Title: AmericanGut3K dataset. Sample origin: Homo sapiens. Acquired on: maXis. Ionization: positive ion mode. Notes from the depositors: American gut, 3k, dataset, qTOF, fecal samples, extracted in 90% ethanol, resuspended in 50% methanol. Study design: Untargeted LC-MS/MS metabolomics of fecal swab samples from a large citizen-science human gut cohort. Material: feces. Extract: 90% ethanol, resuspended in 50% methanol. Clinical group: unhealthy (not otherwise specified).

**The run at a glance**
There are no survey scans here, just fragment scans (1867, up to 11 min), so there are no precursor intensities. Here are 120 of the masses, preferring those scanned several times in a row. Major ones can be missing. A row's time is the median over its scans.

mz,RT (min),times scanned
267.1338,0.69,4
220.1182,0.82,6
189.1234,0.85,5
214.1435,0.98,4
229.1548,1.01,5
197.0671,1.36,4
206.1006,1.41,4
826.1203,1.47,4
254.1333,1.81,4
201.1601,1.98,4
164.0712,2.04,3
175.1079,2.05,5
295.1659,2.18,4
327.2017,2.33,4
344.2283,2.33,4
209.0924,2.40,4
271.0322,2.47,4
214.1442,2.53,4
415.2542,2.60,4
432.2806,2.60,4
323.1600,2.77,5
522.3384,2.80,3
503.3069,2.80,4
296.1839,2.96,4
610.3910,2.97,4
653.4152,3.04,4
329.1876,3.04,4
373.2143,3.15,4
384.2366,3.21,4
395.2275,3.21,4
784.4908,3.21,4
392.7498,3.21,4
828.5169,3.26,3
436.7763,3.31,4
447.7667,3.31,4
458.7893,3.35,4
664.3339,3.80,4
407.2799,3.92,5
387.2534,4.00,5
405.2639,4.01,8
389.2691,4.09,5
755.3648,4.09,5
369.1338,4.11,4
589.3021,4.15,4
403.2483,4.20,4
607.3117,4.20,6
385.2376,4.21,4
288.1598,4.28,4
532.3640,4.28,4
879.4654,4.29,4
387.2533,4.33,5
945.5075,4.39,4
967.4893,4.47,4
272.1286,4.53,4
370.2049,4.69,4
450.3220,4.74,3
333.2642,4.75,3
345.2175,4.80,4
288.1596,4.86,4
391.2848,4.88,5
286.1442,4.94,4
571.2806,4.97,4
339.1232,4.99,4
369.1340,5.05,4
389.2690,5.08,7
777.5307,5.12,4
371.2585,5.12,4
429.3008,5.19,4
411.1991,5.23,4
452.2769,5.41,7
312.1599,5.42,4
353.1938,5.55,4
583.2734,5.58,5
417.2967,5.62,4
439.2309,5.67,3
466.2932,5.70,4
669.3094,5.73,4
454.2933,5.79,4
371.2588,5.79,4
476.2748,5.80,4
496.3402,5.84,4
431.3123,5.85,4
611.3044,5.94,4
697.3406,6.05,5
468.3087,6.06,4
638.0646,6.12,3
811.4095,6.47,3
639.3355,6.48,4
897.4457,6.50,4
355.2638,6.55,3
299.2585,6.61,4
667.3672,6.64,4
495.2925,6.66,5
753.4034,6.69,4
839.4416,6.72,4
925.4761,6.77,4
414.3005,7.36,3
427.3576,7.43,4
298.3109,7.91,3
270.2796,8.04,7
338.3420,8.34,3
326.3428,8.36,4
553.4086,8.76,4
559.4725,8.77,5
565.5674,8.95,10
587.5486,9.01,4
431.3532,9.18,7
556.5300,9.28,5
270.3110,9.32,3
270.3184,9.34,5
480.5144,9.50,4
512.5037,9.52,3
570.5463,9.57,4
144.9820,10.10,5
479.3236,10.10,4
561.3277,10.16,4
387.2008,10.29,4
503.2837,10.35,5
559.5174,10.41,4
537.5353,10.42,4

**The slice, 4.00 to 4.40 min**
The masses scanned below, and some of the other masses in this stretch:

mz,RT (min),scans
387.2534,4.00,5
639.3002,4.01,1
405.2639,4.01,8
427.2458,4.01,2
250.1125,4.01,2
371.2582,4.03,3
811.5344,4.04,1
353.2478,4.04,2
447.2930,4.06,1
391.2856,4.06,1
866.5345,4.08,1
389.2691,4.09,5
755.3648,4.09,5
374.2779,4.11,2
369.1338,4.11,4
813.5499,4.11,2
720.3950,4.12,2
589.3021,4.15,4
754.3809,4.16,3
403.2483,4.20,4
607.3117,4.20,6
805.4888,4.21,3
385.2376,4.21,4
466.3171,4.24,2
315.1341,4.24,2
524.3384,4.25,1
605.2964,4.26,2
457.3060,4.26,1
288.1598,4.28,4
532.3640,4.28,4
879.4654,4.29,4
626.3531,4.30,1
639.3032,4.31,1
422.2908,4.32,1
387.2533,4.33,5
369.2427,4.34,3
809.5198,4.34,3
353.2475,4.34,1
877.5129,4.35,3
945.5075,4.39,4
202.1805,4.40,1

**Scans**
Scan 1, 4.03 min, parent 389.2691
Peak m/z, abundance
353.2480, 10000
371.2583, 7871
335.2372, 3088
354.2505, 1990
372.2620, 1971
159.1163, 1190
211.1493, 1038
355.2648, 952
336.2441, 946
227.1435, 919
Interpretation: The ion is C24H37O4+. Confidence 1.00. Class: Steroids and steroid derivatives. May be an in-source fragment.
Peak formulas, by exact mass: m/z 159.1163 C12H15+; m/z 227.1435 C16H19O+ (loss of C8H18O3); m/z 335.2372 C24H31O+ (loss of 3 H2O); m/z 353.2480 C24H33O2+ (loss of 2 H2O); m/z 371.2583 C24H35O3+ (loss of H2O)

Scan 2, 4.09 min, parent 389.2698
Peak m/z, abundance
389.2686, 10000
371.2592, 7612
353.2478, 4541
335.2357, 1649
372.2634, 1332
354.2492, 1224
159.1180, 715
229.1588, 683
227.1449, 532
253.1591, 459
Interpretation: The ion is C24H37O4+. This scan alone may not settle the call. Confidence 0.98.
Possible structures (probability): 0.06 3,12-Diketocholanic acid, CC(CCC(=O)O)C1CCC2C3CCC4CC(=O)CCC4(C)C3CC(=O)C12C as [M+H]+; 0.03 CC(CCC(=O)O)C1CC(=O)C2=C3CCC4CC(O)CCC4(C)C3CCC21C as [M+H]+; 0.03 CC(CCC(=O)O)C1CCC2C3C(O)C(O)C4CC(O)CCC4(C)C3CC(O)C12C as [M+H-2H2O]+; 0.88 none of these
Peak formulas, by exact mass: m/z 229.1588 C16H21O+ (loss of C8H16O3); m/z 335.2357 C24H31O+ (loss of 3 H2O); m/z 353.2478 C24H33O2+ (loss of 2 H2O); m/z 371.2592 C24H35O3+ (loss of H2O); m/z 389.2686 precursor

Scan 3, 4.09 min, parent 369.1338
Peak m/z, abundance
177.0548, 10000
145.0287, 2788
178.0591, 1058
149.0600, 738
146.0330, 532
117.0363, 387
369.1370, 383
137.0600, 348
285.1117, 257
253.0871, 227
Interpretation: Ion C21H21O6+, likely [M+H]+ of C21H20O6; structure open. This scan alone may not settle the call. Confidence 0.82.
Peak formulas, by exact mass: m/z 145.0287 C9H5O2+; m/z 149.0600 C9H9O2+; m/z 177.0548 C10H9O3+ (loss of C11H12O3); m/z 369.1370 precursor

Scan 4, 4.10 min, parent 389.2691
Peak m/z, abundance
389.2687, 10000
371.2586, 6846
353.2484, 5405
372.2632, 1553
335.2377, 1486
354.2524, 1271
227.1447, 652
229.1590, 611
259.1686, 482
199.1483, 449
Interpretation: The ion is C24H37O4+. Confidence 1.00. Class: Steroids and steroid derivatives. May be an in-source fragment.
Peak formulas, by exact mass: m/z 199.1483 C15H19+ (loss of C9H18O4); m/z 229.1590 C16H21O+ (loss of C8H16O3); m/z 259.1686 C17H23O2+ (loss of C7H14O2); m/z 335.2377 C24H31O+ (loss of 3 H2O); m/z 353.2484 C24H33O2+ (loss of 2 H2O); m/z 371.2586 C24H35O3+ (loss of H2O); m/z 389.2687 precursor

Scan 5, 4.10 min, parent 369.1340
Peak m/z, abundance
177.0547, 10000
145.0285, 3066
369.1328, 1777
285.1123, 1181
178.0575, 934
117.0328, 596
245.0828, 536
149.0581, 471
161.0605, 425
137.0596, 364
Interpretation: Level 2: curcumin | C21H20O6 | [M+H]+ | COc1cc(C=CC(=O)CC(=O)C=Cc2ccc(O)c(OC)c2)ccc1O Alternative with the same formula: COc1cc(C=CC(=O)C=C(O)C=Cc2ccc(O)c(OC)c2)ccc1O.
Peak formulas, by exact mass: m/z 117.0328 C8H5O+; m/z 137.0596 C8H9O2+; m/z 145.0285 C9H5O2+; m/z 161.0605 C10H9O2+; m/z 177.0547 C10H9O3+ (loss of C11H12O3); m/z 285.1123 C17H17O4+ (loss of C4H4O2); m/z 369.1328 precursor

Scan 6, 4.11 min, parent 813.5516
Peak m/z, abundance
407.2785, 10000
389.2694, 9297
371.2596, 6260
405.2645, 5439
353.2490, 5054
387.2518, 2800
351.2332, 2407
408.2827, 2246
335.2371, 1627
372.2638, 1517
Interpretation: The ion is C48H77O10+. Confidence 1.00. Class: Steroids and steroid derivatives.
Peak formulas, by exact mass: m/z 335.2371 C24H31O+; m/z 387.2518 C24H35O4+; m/z 389.2694 C24H37O4+; m/z 405.2645 C24H37O5+; m/z 407.2785 C24H39O5+

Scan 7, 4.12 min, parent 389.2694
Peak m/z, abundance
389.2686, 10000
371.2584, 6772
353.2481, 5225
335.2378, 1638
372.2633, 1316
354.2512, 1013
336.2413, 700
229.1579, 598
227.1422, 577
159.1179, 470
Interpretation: The ion is C24H37O4+. Confidence 1.00. Class: Steroids and steroid derivatives. May be an in-source fragment.
Peak formulas, by exact mass: m/z 227.1422 C16H19O+ (loss of C8H18O3); m/z 229.1579 C16H21O+ (loss of C8H16O3); m/z 335.2378 C24H31O+ (loss of 3 H2O); m/z 353.2481 C24H33O2+ (loss of 2 H2O); m/z 371.2584 C24H35O3+ (loss of H2O); m/z 389.2686 precursor

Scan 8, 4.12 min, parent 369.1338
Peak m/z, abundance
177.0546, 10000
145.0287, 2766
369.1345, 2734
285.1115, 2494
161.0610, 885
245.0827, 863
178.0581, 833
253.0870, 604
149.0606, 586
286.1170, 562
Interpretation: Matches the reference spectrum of curcumin. Formula C21H20O6, ion [M+H]+, structure COc1cc(C=CC(=O)CC(=O)C=Cc2ccc(O)c(OC)c2)ccc1O. Could also be COc1cc(C=CC(=O)C=C(O)C=Cc2ccc(O)c(OC)c2)ccc1O.
Peak formulas, by exact mass: m/z 145.0287 C9H5O2+; m/z 149.0606 C9H9O2+; m/z 177.0546 C10H9O3+ (loss of C11H12O3); m/z 285.1115 C17H17O4+ (loss of C4H4O2); m/z 369.1345 precursor

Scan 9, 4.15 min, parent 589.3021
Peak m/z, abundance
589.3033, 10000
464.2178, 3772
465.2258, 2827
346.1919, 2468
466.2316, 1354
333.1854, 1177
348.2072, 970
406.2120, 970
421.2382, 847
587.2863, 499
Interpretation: Ion C33H41N4O6+, likely [M+H]+ of C33H40N4O6; structure open. Confidence 0.83. Class: Tetrapyrroles and derivatives.
Possible structures for C33H40N4O6 [M+H]+ (probability): 0.10 CC=C1C(=CC2=NC(=Cc3[nH]c(CC4NC(=O)C(CC)=C4C)c(C)c3CCC(=O)O)C(CCC(=O)O)=C2C)NC(=O)C1C (in silico); 0.90 none of these
Peak formulas, by exact mass: m/z 333.1854 C23H25O2+; m/z 346.1919 C22H24N3O+; m/z 348.2072 C22H26N3O+; m/z 406.2120 C24H28N3O3+ (loss of C9H13NO3); m/z 464.2178 C26H30N3O5+ (loss of C7H11NO); m/z 589.3033 precursor

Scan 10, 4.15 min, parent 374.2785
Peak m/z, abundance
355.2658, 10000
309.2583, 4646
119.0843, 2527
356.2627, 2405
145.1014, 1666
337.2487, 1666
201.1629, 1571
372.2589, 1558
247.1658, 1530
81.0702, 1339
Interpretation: Low-mass fragments fit 145.1014 C11H13+, 81.0702 C6H9+. Formula: undetermined. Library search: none.

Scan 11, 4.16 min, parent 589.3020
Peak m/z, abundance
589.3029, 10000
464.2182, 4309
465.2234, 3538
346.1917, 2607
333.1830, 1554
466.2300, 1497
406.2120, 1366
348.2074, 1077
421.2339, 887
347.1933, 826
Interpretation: Ion C33H41N4O6+, likely [M+H]+ of C33H40N4O6; structure open. Confidence 0.83. Class: Tetrapyrroles and derivatives.
Possible structures for C33H40N4O6 [M+H]+ (probability): 0.10 CC=C1C(=CC2=NC(=Cc3[nH]c(CC4NC(=O)C(CC)=C4C)c(C)c3CCC(=O)O)C(CCC(=O)O)=C2C)NC(=O)C1C (in silico); 0.90 none of these
Peak formulas, by exact mass: m/z 333.1830 C21H23N3O+•; m/z 346.1917 C22H24N3O+; m/z 348.2074 C22H26N3O+; m/z 406.2120 C24H28N3O3+ (loss of C9H13NO3); m/z 421.2339 C22H33N2O6+ (loss of C11H8N2); m/z 464.2182 C26H30N3O5+ (loss of C7H11NO)

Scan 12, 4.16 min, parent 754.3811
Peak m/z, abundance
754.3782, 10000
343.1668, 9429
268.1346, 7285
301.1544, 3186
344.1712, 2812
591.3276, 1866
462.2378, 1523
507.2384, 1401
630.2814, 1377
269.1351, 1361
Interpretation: Ion formula probably C42H52N5O8+. Confidence 0.53.
Peak formulas, by exact mass: m/z 301.1544 C17H21N2O3+; m/z 343.1668 C22H21N3O+•; m/z 462.2378 C27H32N3O4+; m/z 591.3276 C29H45N5O8+•; m/z 630.2814 C35H40N3O8+ (loss of C7H12N2); m/z 754.3782 precursor

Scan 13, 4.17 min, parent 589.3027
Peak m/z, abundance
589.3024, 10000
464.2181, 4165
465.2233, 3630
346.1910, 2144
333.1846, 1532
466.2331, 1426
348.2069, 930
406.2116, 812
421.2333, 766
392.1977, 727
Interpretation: Ion C33H41N4O6+, likely [M+H]+ of C33H40N4O6; structure open. Confidence 0.83. Class: Tetrapyrroles and derivatives.
Possible structures for C33H40N4O6 [M+H]+ (probability): 0.10 CC=C1C(=CC2=NC(=Cc3[nH]c(CC4NC(=O)C(CC)=C4C)c(C)c3CCC(=O)O)C(CCC(=O)O)=C2C)NC(=O)C1C (in silico); 0.90 none of these
Peak formulas, by exact mass: m/z 333.1846 C23H25O2+; m/z 346.1910 C22H24N3O+; m/z 348.2069 C22H26N3O+; m/z 392.1977 C23H26N3O3+ (loss of C10H15NO3); m/z 406.2116 C24H28N3O3+ (loss of C9H13NO3); m/z 421.2333 C22H33N2O6+ (loss of C11H8N2); m/z 464.2181 C26H30N3O5+ (loss of C7H11NO); m/z 466.2331 C26H32N3O5+ (loss of C7H9NO); m/z 589.3024 precursor

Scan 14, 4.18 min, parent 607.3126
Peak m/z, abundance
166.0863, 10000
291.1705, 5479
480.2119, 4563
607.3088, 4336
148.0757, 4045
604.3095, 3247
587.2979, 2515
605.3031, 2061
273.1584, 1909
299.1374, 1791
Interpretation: Ion formula probably C33H43N4O7+. This scan alone may not settle the call. Confidence 0.85.
Peak formulas, by exact mass: m/z 148.0757 C9H10NO+; m/z 166.0863 C9H12NO2+; m/z 291.1705 C16H23N2O3+; m/z 480.2119 C26H30N3O6+ (loss of C7H13NO); m/z 607.3088 precursor

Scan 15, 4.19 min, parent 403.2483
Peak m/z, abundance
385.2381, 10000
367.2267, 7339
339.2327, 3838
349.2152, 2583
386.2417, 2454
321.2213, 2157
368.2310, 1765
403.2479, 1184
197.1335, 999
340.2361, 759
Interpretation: Dehydrocholic acid, C24H34O5, [M+H]+, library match (level 2). SMILES CC(CCC(=O)O)C1CCC2C3C(=O)CC4CC(=O)CCC4(C)C3CC(=O)C12C.
Peak formulas, by exact mass: m/z 321.2213 C23H29O+; m/z 339.2327 C23H31O2+ (loss of CH2O2 + H2O); m/z 349.2152 C24H29O2+ (loss of 3 H2O); m/z 367.2267 C24H31O3+ (loss of 2 H2O); m/z 385.2381 C24H33O4+ (loss of H2O); m/z 403.2479 precursor

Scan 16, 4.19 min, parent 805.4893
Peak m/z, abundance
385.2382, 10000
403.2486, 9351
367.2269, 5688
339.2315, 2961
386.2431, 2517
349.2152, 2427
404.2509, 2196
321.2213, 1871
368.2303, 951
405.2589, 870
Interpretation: Comes out with scan 15, and the two masses fit one molecule, C24H34O5, as [M+H]+ there and [2M+H]+ here. The ion is then C48H69O10+.
Peak formulas, by exact mass: m/z 321.2213 C23H29O+; m/z 339.2315 C23H31O2+; m/z 349.2152 C24H29O2+; m/z 367.2269 C24H31O3+; m/z 385.2382 C24H33O4+; m/z 403.2486 C24H35O5+; m/z 405.2589 C31H33+

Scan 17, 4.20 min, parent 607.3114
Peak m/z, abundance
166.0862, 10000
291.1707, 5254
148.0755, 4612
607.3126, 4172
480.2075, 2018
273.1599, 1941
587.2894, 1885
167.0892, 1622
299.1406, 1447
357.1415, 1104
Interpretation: Ion C33H43N4O7+, likely [M+H]+ of C33H42N4O7; structure open. Confidence 0.75.
Peak formulas, by exact mass: m/z 148.0755 C9H10NO+; m/z 166.0862 C9H12NO2+; m/z 273.1599 C16H21N2O2+; m/z 291.1707 C16H23N2O3+; m/z 299.1406 C20H17N3+•; m/z 357.1415 C14H21N4O7+; m/z 607.3126 precursor

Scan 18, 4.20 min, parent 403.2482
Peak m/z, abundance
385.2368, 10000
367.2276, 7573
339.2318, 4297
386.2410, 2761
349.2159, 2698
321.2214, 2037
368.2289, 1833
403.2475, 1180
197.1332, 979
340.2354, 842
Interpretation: C24H34O5, seen as [M+H]+. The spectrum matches Dehydrocholic acid, CC(CCC(=O)O)C1CCC2C3C(=O)CC4CC(=O)CCC4(C)C3CC(=O)C12C (MSI level 2).
Peak formulas, by exact mass: m/z 197.1332 C15H17+; m/z 321.2214 C23H29O+; m/z 339.2318 C23H31O2+ (loss of CH2O2 + H2O); m/z 349.2159 C24H29O2+ (loss of 3 H2O); m/z 367.2276 C24H31O3+ (loss of 2 H2O); m/z 385.2368 C24H33O4+ (loss of H2O); m/z 403.2475 precursor

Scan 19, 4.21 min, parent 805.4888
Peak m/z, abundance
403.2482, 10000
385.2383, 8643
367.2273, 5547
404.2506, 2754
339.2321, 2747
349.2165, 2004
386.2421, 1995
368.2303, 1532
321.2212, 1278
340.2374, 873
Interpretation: Elutes with scan 15, and the two masses fit one molecule, C24H34O5, as [M+H]+ there and [2M+H]+ here. So this ion is probably C48H69O10+.
Peak formulas, by exact mass: m/z 321.2212 C23H29O+; m/z 339.2321 C23H31O2+; m/z 349.2165 C24H29O2+; m/z 367.2273 C24H31O3+; m/z 385.2383 C24H33O4+; m/z 403.2482 C24H35O5+

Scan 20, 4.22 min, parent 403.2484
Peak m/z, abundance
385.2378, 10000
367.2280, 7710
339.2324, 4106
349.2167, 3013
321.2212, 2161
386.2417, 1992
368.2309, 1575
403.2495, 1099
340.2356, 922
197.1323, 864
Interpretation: [M+H]+, C24H34O5, CC(CCC(=O)O)C1CCC2C3C(=O)CC4CC(=O)CCC4(C)C3CC(=O)C12C, Dehydrocholic acid [level 2] Isomers are not excluded. (Steroids and steroid derivatives).
Peak formulas, by exact mass: m/z 197.1323 C15H17+; m/z 321.2212 C23H29O+; m/z 339.2324 C23H31O2+ (loss of CH2O2 + H2O); m/z 349.2167 C24H29O2+ (loss of 3 H2O); m/z 385.2378 C24H33O4+ (loss of H2O); m/z 403.2495 precursor

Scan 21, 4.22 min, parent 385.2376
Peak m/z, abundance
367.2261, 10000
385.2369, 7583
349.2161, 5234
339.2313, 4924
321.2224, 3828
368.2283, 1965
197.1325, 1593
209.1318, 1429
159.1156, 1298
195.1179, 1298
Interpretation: Comes out with scan 15, and the two masses fit one molecule, C24H34O5, as [M+H]+ there and [M+H-H2O]+ here. The ion is then C24H33O4+.
Possible structures for C24H34O5 [M+H-H2O]+ (probability): 0.20 Dehydrocholic acid, CC(CCC(=O)O)C1CCC2C3C(=O)CC4CC(=O)CCC4(C)C3CC(=O)C12C; 0.07 3,12,15-Trioxo-5beta-cholan-24-oic Acid, CC(CCC(=O)O)C1CC(=O)C2C3CCC4CC(=O)CCC4(C)C3CC(=O)C12C; 0.73 none of these
Peak formulas, by exact mass: m/z 197.1325 C15H17+ (loss of C9H16O4); m/z 209.1318 C16H17+ (loss of C8H16O4); m/z 339.2313 C23H31O2+ (loss of CH2O2); m/z 349.2161 C24H29O2+ (loss of 2 H2O); m/z 367.2261 C24H31O3+ (loss of H2O); m/z 385.2369 precursor

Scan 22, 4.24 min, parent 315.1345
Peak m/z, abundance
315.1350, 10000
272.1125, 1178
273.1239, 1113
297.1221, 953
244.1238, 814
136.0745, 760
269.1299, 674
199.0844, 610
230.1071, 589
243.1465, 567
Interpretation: Ion formula probably C17H19N2O4+. This scan alone may not settle the call.

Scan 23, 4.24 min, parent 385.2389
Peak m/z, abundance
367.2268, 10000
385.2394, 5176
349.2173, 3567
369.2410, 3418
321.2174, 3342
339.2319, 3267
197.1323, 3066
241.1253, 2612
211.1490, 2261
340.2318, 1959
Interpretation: Comes out with scan 15, and the two masses fit one molecule, C24H34O5, as [M+H]+ there and [M+H-H2O]+ here. The ion is then C24H33O4+.

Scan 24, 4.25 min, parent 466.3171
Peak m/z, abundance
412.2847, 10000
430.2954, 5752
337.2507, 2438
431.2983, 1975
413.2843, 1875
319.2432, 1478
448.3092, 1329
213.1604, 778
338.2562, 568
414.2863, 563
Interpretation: The ion is C26H44NO6+. Confidence 0.97. Class: Steroids and steroid derivatives. This scan alone may not settle the call.
Peak formulas, by exact mass: m/z 412.2847 C26H38NO3+ (loss of 3 H2O); m/z 430.2954 C26H40NO4+ (loss of 2 H2O)

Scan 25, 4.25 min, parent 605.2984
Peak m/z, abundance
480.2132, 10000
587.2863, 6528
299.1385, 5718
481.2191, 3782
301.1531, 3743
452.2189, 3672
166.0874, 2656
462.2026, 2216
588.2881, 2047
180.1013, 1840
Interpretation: Ion C33H41N4O7+, likely [M+H]+ of C33H40N4O7; structure open. Confidence 0.97. Class: Tetrapyrroles and derivatives.
Peak formulas, by exact mass: m/z 180.1013 C10H14NO2+; m/z 299.1385 C17H19N2O3+; m/z 452.2189 C25H30N3O5+ (loss of C8H11NO2); m/z 462.2026 C26H28N3O5+ (loss of C7H13NO2); m/z 480.2132 C26H30N3O6+ (loss of C7H11NO); m/z 587.2863 C33H39N4O6+ (loss of H2O)

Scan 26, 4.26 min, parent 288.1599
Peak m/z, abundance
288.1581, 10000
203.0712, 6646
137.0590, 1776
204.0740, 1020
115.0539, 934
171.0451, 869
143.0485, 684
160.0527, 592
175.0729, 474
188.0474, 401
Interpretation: The ion is C17H22NO3+. This scan alone may not settle the call. Confidence 0.97.
Peak formulas, by exact mass: m/z 115.0539 C9H7+ (loss of C8H15NO3); m/z 137.0590 C8H9O2+ (loss of C9H13NO); m/z 143.0485 C10H7O+ (loss of C7H15NO2); m/z 203.0712 C12H11O3+ (loss of C5H11N); m/z 288.1581 precursor

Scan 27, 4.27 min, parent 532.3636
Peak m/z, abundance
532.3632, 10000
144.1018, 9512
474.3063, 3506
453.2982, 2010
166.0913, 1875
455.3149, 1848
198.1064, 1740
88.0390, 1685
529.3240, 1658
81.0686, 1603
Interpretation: Ion formula probably C31H50NO6+.

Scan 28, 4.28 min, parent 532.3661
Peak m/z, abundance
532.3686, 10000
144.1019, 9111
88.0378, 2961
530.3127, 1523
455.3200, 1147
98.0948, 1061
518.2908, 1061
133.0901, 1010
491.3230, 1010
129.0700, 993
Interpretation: Low-mass fragments fit 144.1019 C7H14NO2+, 129.0700 C10H9+. Formula: undetermined. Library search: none.

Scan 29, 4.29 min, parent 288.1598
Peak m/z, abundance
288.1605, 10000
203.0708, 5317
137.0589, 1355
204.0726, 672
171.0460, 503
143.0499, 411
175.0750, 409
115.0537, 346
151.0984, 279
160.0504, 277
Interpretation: The ion is C17H22NO3+. This scan alone may not settle the call. Confidence 0.97.
Peak formulas, by exact mass: m/z 115.0537 C9H7+ (loss of C8H15NO3); m/z 137.0589 C8H9O2+ (loss of C9H13NO); m/z 143.0499 C10H7O+ (loss of C7H15NO2); m/z 175.0750 C11H11O2+ (loss of C6H11NO); m/z 203.0708 C12H11O3+ (loss of C5H11N); m/z 288.1605 precursor

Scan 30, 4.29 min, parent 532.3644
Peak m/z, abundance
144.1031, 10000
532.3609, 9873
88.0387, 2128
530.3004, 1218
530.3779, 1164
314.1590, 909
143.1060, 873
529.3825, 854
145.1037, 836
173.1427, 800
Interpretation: Low-mass fragments fit 88.0387 C3H6NO2+. Formula: undetermined. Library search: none.

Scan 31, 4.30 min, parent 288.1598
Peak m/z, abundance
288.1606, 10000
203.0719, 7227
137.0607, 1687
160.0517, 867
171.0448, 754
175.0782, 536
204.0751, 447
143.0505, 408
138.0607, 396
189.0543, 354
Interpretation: The ion is C17H22NO3+. This scan alone may not settle the call.

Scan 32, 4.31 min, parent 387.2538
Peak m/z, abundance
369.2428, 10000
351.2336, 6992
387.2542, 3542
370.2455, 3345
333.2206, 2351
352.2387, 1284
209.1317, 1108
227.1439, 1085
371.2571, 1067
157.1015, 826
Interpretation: The ion is C24H35O4+. This scan alone may not settle the call. Confidence 0.97.
Peak formulas, by exact mass: m/z 157.1015 C12H13+; m/z 209.1317 C16H17+ (loss of C8H18O4); m/z 227.1439 C16H19O+ (loss of C8H16O3); m/z 333.2206 C24H29O+ (loss of 3 H2O); m/z 369.2428 C24H33O3+ (loss of H2O); m/z 387.2542 precursor

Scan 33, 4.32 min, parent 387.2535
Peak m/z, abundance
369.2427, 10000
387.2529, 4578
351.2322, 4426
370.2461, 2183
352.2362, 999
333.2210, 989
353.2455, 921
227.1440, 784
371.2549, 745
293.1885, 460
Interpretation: The ion is C24H35O4+. Confidence 0.99. Class: Steroids and steroid derivatives. May be an in-source fragment.
Peak formulas, by exact mass: m/z 333.2210 C24H29O+ (loss of 3 H2O); m/z 351.2322 C24H31O2+ (loss of 2 H2O); m/z 369.2427 C24H33O3+ (loss of H2O); m/z 387.2529 precursor

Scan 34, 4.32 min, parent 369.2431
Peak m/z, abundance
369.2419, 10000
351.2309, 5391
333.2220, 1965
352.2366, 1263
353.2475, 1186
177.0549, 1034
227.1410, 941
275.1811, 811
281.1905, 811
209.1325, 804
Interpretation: Ion formula probably C24H33O3+. Confidence 0.90.
Peak formulas, by exact mass: m/z 177.0549 C10H9O3+ (loss of C14H24); m/z 209.1325 C16H17+ (loss of C8H16O3); m/z 281.1905 C20H25O+ (loss of C4H8O2); m/z 333.2220 C24H29O+ (loss of 2 H2O); m/z 351.2309 C24H31O2+ (loss of H2O); m/z 369.2419 precursor

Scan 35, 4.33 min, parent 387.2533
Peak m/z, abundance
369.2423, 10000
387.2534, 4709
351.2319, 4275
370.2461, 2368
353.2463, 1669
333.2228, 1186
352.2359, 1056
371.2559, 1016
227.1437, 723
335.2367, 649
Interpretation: The ion is C24H35O4+. Confidence 0.99. Class: Steroids and steroid derivatives. May be an in-source fragment.
Peak formulas, by exact mass: m/z 227.1437 C16H19O+ (loss of C8H16O3); m/z 351.2319 C24H31O2+ (loss of 2 H2O); m/z 369.2423 C24H33O3+ (loss of H2O); m/z 387.2534 precursor

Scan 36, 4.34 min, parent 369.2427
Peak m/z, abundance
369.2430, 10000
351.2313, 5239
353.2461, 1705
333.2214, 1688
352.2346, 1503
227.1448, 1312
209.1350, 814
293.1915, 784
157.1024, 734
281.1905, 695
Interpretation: Ion formula probably C24H33O3+. Confidence 0.82.
Peak formulas, by exact mass: m/z 281.1905 C20H25O+ (loss of C4H8O2); m/z 333.2214 C24H29O+ (loss of 2 H2O); m/z 351.2313 C24H31O2+ (loss of H2O); m/z 369.2430 precursor

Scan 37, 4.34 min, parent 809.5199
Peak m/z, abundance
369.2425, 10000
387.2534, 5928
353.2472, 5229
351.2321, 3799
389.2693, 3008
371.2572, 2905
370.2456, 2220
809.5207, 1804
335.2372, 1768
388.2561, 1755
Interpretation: The ion is C48H73O10+. Confidence 0.96. Class: Steroids and steroid derivatives.
Peak formulas, by exact mass: m/z 335.2372 C24H31O+; m/z 351.2321 C24H31O2+; m/z 353.2472 C24H33O2+; m/z 369.2425 C24H33O3+; m/z 371.2572 C24H35O3+; m/z 387.2534 C24H35O4+; m/z 389.2693 C24H37O4+; m/z 809.5207 precursor

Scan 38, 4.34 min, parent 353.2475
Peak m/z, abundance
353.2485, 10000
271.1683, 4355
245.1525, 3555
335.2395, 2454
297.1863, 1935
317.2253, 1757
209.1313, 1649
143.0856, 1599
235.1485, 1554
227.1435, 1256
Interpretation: The ion is C24H33O2+.

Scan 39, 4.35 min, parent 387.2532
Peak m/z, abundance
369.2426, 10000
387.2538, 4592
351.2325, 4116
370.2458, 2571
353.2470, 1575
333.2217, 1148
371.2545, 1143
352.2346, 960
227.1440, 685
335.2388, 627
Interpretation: The ion is C24H35O4+. May be an in-source fragment. Confidence 0.99.
Peak formulas, by exact mass: m/z 333.2217 C24H29O+ (loss of 3 H2O); m/z 351.2325 C24H31O2+ (loss of 2 H2O); m/z 369.2426 C24H33O3+ (loss of H2O); m/z 387.2538 precursor

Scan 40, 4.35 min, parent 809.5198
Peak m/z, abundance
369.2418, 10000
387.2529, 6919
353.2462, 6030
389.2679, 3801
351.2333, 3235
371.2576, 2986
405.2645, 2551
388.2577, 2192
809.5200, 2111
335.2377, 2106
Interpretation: The ion is C48H73O10+. Confidence 0.96. Class: Steroids and steroid derivatives.
Peak formulas, by exact mass: m/z 335.2377 C24H31O+; m/z 353.2462 C24H33O2+; m/z 369.2418 C24H33O3+; m/z 371.2576 C24H35O3+; m/z 387.2529 C24H35O4+; m/z 389.2679 C24H37O4+; m/z 405.2645 C24H37O5+; m/z 809.5200 precursor

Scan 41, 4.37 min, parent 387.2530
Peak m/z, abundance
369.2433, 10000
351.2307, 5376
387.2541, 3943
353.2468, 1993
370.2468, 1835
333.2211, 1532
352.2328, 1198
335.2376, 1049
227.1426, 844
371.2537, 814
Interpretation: The ion is C24H35O4+. May be an in-source fragment. Confidence 0.99.
Peak formulas, by exact mass: m/z 227.1426 C16H19O+ (loss of C8H16O3); m/z 333.2211 C24H29O+ (loss of 3 H2O); m/z 351.2307 C24H31O2+ (loss of 2 H2O); m/z 369.2433 C24H33O3+ (loss of H2O); m/z 387.2541 precursor

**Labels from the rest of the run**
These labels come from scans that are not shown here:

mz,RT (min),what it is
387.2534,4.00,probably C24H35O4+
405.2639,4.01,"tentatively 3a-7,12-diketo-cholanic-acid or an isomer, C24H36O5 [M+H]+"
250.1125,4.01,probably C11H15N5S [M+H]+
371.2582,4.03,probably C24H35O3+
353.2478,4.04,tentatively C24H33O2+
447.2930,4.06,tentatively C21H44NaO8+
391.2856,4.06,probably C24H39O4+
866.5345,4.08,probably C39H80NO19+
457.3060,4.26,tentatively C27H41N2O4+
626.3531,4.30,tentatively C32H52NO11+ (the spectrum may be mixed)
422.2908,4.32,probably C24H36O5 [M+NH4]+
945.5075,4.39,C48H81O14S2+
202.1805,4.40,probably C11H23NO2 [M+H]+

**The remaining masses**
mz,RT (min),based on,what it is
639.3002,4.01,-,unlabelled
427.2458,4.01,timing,"probably [M+Na]+ of the molecule that gives 405.2639 (tentatively 3a-7,12-diketo-cholanic-acid or an isomer)"
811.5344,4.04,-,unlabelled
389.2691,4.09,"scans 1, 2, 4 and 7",C24H37O4+
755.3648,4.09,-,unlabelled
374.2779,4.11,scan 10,unlabelled
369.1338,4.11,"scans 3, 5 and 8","putatively curcumin or an isomer, C21H20O6 [M+H]+"
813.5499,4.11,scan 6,C48H77O10+
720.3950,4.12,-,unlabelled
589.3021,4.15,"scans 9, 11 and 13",probably C33H40N4O6 [M+H]+
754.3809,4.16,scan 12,tentatively C42H52N5O8+
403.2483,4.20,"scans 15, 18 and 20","putatively Dehydrocholic acid, C24H34O5 [M+H]+"
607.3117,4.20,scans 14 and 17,probably C33H42N4O7 [M+H]+
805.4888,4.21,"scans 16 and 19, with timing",probably [2M+H]+ of the molecule that gives 403.2483 (putatively Dehydrocholic acid)
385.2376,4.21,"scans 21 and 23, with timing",probably [M+H-H2O]+ of the molecule that gives 403.2483 (putatively Dehydrocholic acid)
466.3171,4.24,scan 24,probably C26H44NO6+
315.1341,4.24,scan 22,tentatively C17H19N2O4+
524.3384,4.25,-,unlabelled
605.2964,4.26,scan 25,probably C33H40N4O7 [M+H]+
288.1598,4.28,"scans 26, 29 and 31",probably C17H22NO3+
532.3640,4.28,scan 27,tentatively C31H50NO6+
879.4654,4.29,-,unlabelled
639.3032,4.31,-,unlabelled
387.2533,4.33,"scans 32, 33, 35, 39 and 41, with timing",probably [M+H-H2O]+ of the molecule that gives 422.2908 (C24H36O5)
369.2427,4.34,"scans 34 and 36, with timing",probably [M+H-2H2O]+ of the molecule that gives 422.2908 (C24H36O5)
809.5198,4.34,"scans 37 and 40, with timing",probably [2M+H]+ of the molecule that gives 422.2908 (C24H36O5)
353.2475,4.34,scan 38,probably C24H33O2+
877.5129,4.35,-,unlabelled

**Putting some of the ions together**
- At 4.01 min, 2 masses probably come from one molecule, tentatively 3a-7,12-diketo-cholanic-acid or an isomer (C24H36O5): 405.2639 [M+H]+ and 427.2458 [M+Na]+.
- At 4.20 min, 3 masses probably come from one molecule, putatively Dehydrocholic acid (C24H34O5): 403.2483 [M+H]+, 385.2376 [M+H-H2O]+ and 805.4888 [2M+H]+.
- At 4.32 min, 4 masses probably come from one molecule, C24H36O5: 422.2908 [M+NH4]+, 387.2533 [M+H-H2O]+, 369.2427 [M+H-2H2O]+ and 809.5198 [2M+H]+.